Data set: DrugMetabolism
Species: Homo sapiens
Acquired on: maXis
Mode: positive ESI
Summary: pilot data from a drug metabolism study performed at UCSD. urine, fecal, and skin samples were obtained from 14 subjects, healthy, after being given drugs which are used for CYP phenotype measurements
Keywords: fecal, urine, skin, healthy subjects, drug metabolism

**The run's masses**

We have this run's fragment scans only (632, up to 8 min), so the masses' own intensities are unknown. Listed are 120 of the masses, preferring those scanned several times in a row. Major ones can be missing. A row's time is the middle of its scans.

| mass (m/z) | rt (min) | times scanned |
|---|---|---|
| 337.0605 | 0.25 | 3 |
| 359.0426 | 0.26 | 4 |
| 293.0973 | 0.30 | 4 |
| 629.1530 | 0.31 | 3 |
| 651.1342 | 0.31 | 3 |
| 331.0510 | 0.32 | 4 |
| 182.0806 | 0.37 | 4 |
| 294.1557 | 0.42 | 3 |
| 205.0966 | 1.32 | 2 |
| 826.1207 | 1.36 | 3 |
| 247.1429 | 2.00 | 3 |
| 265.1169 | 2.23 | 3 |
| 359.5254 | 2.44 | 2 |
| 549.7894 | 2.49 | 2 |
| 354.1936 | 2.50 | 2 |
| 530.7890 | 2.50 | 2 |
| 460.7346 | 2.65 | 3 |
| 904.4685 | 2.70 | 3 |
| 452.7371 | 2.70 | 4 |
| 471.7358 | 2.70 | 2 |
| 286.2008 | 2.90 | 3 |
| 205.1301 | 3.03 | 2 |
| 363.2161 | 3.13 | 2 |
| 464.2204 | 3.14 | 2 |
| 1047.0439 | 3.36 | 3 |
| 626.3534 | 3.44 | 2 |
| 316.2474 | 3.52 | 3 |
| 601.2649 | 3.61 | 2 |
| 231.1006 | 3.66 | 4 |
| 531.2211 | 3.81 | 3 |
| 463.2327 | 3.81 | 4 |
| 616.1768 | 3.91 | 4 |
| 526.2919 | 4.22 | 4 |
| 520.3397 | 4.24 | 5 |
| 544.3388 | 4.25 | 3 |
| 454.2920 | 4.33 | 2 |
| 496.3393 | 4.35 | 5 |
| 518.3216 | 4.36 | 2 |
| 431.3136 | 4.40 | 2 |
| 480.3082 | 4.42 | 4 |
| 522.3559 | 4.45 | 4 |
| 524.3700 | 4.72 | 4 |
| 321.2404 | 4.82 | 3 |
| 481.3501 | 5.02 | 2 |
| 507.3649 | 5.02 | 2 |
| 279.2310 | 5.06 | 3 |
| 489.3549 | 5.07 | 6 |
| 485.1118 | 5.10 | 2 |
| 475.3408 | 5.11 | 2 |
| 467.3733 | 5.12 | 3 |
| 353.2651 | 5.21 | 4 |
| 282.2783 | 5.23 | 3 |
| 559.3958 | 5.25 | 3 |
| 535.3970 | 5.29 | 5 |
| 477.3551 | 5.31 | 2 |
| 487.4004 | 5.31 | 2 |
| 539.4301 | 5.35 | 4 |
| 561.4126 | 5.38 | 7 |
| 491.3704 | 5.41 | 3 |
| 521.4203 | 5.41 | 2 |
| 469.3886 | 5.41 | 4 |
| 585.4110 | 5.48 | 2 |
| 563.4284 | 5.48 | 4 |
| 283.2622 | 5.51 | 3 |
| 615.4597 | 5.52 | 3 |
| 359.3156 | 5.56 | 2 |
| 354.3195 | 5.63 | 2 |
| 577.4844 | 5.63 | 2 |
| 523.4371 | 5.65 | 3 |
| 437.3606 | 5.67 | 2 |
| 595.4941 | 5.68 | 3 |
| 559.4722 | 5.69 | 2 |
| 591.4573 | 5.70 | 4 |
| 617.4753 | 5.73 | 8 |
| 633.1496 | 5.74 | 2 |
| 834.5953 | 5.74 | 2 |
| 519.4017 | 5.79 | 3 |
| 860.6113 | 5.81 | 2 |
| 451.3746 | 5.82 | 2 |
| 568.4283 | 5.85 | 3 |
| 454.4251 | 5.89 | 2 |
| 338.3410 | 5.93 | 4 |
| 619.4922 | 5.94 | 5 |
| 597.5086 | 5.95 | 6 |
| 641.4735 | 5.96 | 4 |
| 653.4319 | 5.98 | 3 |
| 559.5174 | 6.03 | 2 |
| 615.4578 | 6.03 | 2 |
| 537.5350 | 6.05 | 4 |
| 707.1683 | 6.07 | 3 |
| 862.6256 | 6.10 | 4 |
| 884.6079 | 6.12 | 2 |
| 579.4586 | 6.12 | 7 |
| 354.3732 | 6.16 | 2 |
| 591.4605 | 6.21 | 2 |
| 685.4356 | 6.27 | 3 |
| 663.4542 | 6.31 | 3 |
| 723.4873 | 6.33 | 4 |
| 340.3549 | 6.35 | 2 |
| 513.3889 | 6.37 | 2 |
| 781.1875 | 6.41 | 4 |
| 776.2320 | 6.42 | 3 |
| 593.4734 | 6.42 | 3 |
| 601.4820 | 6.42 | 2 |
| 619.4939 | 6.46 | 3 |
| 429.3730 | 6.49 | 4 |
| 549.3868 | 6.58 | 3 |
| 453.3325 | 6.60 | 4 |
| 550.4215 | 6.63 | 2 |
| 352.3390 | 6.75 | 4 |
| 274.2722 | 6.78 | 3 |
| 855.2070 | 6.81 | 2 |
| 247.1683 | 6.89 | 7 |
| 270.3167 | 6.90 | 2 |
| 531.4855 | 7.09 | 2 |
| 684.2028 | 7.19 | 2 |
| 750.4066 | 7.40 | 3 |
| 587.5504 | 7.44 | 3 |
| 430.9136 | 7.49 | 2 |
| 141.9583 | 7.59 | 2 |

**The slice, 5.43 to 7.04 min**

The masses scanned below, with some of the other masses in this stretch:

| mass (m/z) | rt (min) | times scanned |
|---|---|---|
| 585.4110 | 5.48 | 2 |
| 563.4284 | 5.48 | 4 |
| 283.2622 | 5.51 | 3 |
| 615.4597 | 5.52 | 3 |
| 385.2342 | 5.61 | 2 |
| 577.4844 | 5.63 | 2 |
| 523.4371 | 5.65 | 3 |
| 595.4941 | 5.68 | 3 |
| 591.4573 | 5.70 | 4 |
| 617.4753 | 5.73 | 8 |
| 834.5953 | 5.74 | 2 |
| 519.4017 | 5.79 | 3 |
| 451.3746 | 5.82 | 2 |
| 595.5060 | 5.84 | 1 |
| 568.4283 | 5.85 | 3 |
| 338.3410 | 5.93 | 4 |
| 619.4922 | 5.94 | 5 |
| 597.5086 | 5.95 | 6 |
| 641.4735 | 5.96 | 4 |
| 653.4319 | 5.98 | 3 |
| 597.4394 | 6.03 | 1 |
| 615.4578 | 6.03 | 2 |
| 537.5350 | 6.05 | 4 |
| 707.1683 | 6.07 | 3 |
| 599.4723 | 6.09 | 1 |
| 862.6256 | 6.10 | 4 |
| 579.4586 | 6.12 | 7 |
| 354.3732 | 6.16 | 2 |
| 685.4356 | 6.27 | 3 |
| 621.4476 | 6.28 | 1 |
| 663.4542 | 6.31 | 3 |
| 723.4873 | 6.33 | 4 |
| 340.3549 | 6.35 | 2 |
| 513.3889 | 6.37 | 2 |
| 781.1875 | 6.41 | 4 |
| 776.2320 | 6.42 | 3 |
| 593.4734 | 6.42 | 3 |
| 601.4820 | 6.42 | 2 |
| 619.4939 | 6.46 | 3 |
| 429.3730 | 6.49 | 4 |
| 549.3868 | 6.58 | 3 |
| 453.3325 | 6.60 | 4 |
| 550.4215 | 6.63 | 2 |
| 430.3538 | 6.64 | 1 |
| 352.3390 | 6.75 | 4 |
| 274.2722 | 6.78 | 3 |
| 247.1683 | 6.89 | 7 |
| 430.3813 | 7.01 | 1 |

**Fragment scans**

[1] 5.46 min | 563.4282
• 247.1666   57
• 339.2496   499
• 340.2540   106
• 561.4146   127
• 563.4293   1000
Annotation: Best ion formula, uncertain: C32H60NaO6+.

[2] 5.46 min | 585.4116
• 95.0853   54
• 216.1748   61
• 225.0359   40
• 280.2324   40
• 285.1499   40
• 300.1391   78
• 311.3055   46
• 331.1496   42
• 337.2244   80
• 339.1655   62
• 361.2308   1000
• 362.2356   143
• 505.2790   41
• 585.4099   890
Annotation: Best ion formula, uncertain: C34H58NaO6+. This ion alone may not settle the call.
Peak formulas, by exact mass: m/z 585.4099 C34H58NaO6+ (precursor) | m/z 361.2308 C20H34NaO4+ | m/z 331.1496 C17H24NaO5+ | m/z 285.1499 C18H21O3+ | m/z 95.0853 C7H11+

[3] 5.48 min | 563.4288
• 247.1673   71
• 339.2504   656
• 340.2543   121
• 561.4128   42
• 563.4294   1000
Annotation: Best ion formula, uncertain: C32H60NaO6+.

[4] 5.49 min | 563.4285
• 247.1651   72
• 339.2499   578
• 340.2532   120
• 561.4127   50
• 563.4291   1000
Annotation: Best ion formula, uncertain: C32H60NaO6+.
Peak formulas, by exact mass: m/z 563.4291 C32H60NaO6+ (precursor) | m/z 247.1651 C14H24NaO2+

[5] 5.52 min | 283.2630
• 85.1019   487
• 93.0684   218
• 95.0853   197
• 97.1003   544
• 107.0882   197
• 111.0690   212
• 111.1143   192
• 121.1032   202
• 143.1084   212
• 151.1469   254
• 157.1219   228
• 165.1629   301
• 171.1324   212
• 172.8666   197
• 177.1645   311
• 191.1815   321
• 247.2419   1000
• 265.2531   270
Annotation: The ion is C18H35O2+. Some main peaks are unassigned, so the spectrum may be mixed.

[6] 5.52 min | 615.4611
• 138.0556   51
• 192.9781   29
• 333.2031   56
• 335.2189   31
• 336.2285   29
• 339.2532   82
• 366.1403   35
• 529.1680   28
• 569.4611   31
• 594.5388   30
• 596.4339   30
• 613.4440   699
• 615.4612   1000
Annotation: Best ion formula, uncertain: C36H64NaO6+. This scan alone may not settle the call.

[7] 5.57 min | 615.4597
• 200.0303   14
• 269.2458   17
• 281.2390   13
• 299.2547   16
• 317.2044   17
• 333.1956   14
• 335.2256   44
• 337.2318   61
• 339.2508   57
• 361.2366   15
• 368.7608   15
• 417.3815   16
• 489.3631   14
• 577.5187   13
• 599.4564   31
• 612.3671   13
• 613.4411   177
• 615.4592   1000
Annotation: Best ion formula, uncertain: C36H64NaO6+. This scan alone may not settle the call.

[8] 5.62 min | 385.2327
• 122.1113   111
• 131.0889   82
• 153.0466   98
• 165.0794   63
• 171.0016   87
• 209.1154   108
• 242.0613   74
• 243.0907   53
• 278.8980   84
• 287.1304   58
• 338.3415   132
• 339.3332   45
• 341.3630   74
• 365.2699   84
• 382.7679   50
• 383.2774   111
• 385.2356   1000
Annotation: Best ion formula, uncertain: C22H34NaO4+. This ion alone may not settle the call.

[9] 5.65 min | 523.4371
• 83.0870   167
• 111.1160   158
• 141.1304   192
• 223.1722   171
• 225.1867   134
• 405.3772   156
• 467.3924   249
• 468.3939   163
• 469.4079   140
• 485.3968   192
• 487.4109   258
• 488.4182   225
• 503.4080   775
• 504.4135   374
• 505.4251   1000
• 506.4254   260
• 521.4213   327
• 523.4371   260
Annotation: Best ion formula, uncertain: C32H59O5+. This scan alone may not settle the call.

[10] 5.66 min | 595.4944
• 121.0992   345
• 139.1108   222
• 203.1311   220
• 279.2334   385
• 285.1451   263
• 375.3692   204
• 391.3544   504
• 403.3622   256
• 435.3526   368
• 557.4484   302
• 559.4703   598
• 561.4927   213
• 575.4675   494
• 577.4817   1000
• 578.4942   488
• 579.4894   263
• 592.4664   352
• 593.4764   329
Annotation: Best ion formula, uncertain: C36H67O6+.

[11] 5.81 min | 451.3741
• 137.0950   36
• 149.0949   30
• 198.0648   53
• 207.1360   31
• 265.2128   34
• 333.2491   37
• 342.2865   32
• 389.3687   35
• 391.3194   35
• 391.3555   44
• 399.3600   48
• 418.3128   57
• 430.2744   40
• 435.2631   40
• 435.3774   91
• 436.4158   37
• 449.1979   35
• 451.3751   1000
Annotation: Formula: undetermined. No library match.

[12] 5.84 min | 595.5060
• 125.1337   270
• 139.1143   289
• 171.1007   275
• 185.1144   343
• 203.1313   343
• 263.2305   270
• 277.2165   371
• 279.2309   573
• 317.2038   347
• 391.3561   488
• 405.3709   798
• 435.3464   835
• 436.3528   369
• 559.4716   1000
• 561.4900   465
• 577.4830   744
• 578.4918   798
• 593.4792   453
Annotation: Formula: undetermined. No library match.

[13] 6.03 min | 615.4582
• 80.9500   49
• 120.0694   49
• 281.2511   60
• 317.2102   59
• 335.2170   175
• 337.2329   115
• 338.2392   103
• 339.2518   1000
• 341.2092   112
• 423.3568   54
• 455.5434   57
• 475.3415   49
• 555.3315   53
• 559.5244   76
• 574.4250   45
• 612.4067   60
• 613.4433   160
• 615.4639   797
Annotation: Best ion formula, uncertain: C36H64NaO6+. The call may need more than this one scan.
Peak formulas, by exact mass: m/z 615.4639 C36H64NaO6+ (precursor) | m/z 423.3568 C28H48NaO+ | m/z 341.2092 C20H30NaO3+

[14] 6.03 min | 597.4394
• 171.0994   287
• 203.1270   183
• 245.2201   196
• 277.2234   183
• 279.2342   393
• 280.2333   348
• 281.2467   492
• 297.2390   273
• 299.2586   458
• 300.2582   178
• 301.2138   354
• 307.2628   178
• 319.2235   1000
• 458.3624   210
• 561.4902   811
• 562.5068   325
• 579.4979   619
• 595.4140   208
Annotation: Formula: undetermined. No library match.

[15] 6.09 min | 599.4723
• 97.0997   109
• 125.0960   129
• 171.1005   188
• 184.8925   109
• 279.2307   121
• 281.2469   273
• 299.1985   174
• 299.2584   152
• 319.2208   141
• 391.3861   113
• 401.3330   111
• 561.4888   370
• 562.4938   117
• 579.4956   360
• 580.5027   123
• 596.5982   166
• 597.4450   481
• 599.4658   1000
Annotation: Low-mass fragments fit 97.0997 C7H13+. Formula: undetermined. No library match.

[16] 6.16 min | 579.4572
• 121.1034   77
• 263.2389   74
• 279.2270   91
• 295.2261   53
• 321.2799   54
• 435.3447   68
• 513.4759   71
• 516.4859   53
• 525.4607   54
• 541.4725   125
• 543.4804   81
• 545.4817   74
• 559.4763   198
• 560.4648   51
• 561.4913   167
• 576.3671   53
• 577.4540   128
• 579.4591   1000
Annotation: Neutral losses: HCl to 543.4804. Formula: undetermined. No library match.

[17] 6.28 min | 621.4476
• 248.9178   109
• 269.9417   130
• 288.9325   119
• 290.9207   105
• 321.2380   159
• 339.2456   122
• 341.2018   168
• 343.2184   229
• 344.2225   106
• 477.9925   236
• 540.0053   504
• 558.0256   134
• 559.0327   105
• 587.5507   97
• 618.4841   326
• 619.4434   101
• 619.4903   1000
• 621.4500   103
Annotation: Best ion formula, uncertain: C38H62NaO5+. This ion alone may not settle the call. Some main peaks are unassigned, so the spectrum may be mixed.

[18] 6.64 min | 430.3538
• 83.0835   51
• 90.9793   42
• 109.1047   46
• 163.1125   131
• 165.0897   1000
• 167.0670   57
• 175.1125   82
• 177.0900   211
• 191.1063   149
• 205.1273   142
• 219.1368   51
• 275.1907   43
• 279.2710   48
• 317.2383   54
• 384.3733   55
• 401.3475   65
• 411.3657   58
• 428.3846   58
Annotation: Best ion formula, uncertain: C24H48NO5+. The call may need more than this one scan.
Peak formulas, by exact mass: m/z 219.1368 C14H19O2+ | m/z 191.1063 C12H15O2+ | m/z 177.0900 C11H13O2+ | m/z 175.1125 C12H15O+ | m/z 165.0897 C10H13O2+ | m/z 163.1125 C11H15O+ | m/z 83.0835 C6H11+

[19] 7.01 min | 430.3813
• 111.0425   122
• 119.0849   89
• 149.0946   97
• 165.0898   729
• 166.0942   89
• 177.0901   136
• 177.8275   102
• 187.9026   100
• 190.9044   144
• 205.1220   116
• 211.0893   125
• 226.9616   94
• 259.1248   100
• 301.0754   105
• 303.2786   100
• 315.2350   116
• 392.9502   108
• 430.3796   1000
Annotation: Tentative formulas, best first: C25H53NO2P+ 0.28. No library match.

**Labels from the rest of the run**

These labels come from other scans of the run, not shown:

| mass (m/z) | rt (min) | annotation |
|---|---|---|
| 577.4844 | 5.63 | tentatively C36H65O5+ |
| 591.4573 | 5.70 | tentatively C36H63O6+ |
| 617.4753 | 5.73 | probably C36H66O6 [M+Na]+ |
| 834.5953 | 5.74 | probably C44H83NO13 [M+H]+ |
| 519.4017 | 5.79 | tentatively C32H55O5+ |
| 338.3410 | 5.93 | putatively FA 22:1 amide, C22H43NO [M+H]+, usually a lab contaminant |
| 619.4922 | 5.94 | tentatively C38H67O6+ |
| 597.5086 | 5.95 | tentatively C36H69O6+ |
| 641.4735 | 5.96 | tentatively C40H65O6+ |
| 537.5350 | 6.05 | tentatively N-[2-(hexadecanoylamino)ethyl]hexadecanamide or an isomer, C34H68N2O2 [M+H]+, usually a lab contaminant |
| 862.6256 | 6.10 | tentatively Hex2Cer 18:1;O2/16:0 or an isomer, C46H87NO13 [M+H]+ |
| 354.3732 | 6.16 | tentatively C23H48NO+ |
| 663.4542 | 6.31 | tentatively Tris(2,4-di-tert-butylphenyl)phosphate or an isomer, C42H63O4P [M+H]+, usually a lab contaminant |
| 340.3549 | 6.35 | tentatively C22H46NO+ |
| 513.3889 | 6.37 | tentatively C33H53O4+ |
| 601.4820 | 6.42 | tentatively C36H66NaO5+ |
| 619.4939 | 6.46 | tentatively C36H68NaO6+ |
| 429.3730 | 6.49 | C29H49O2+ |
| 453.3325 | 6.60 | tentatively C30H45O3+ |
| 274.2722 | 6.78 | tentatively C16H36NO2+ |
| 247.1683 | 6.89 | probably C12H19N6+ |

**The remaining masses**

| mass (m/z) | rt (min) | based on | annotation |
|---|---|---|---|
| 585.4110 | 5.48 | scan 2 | tentatively C34H58NaO6+ |
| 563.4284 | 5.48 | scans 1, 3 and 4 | tentatively C32H60NaO6+ |
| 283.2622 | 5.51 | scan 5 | probably C18H35O2+ (the spectrum may be mixed) |
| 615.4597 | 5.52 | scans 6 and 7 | tentatively C36H64NaO6+ |
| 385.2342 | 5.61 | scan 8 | tentatively C22H34NaO4+ |
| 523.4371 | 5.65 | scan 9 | tentatively C32H59O5+ |
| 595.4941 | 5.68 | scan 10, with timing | probably [M+H]+ of the molecule that gives 617.4753 (C36H66O6) |
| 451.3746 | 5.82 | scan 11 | unknown |
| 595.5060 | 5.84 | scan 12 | unknown |
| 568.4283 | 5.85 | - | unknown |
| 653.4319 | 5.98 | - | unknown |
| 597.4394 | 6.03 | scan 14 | unknown |
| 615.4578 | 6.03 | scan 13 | tentatively C36H64NaO6+ |
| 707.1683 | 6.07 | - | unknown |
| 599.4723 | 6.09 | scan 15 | unknown |
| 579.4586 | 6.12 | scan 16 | unknown |
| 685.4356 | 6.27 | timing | probably [M+Na]+ of the molecule that gives 663.4542 (tentatively Tris(2,4-di-tert-butylphenyl)phosphate or an isomer), usually a lab contaminant |
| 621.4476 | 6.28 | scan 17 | tentatively C38H62NaO5+ (the spectrum may be mixed) |
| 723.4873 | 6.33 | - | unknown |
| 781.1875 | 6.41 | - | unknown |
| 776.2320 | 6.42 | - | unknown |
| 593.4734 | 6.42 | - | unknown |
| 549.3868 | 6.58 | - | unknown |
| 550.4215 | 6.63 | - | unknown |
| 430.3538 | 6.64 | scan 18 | tentatively C24H48NO5+ |
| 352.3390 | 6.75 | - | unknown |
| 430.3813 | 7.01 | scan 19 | unknown |

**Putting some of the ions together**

- At 5.73 min, 2 masses probably come from one molecule, C36H66O6: 617.4753 [M+Na]+ and 595.4941 [M+H]+.
- At 6.31 min, 2 masses probably come from one molecule, tentatively Tris(2,4-di-tert-butylphenyl)phosphate or an isomer (C42H63O4P), usually a lab contaminant: 663.4542 [M+H]+ and 685.4356 [M+Na]+.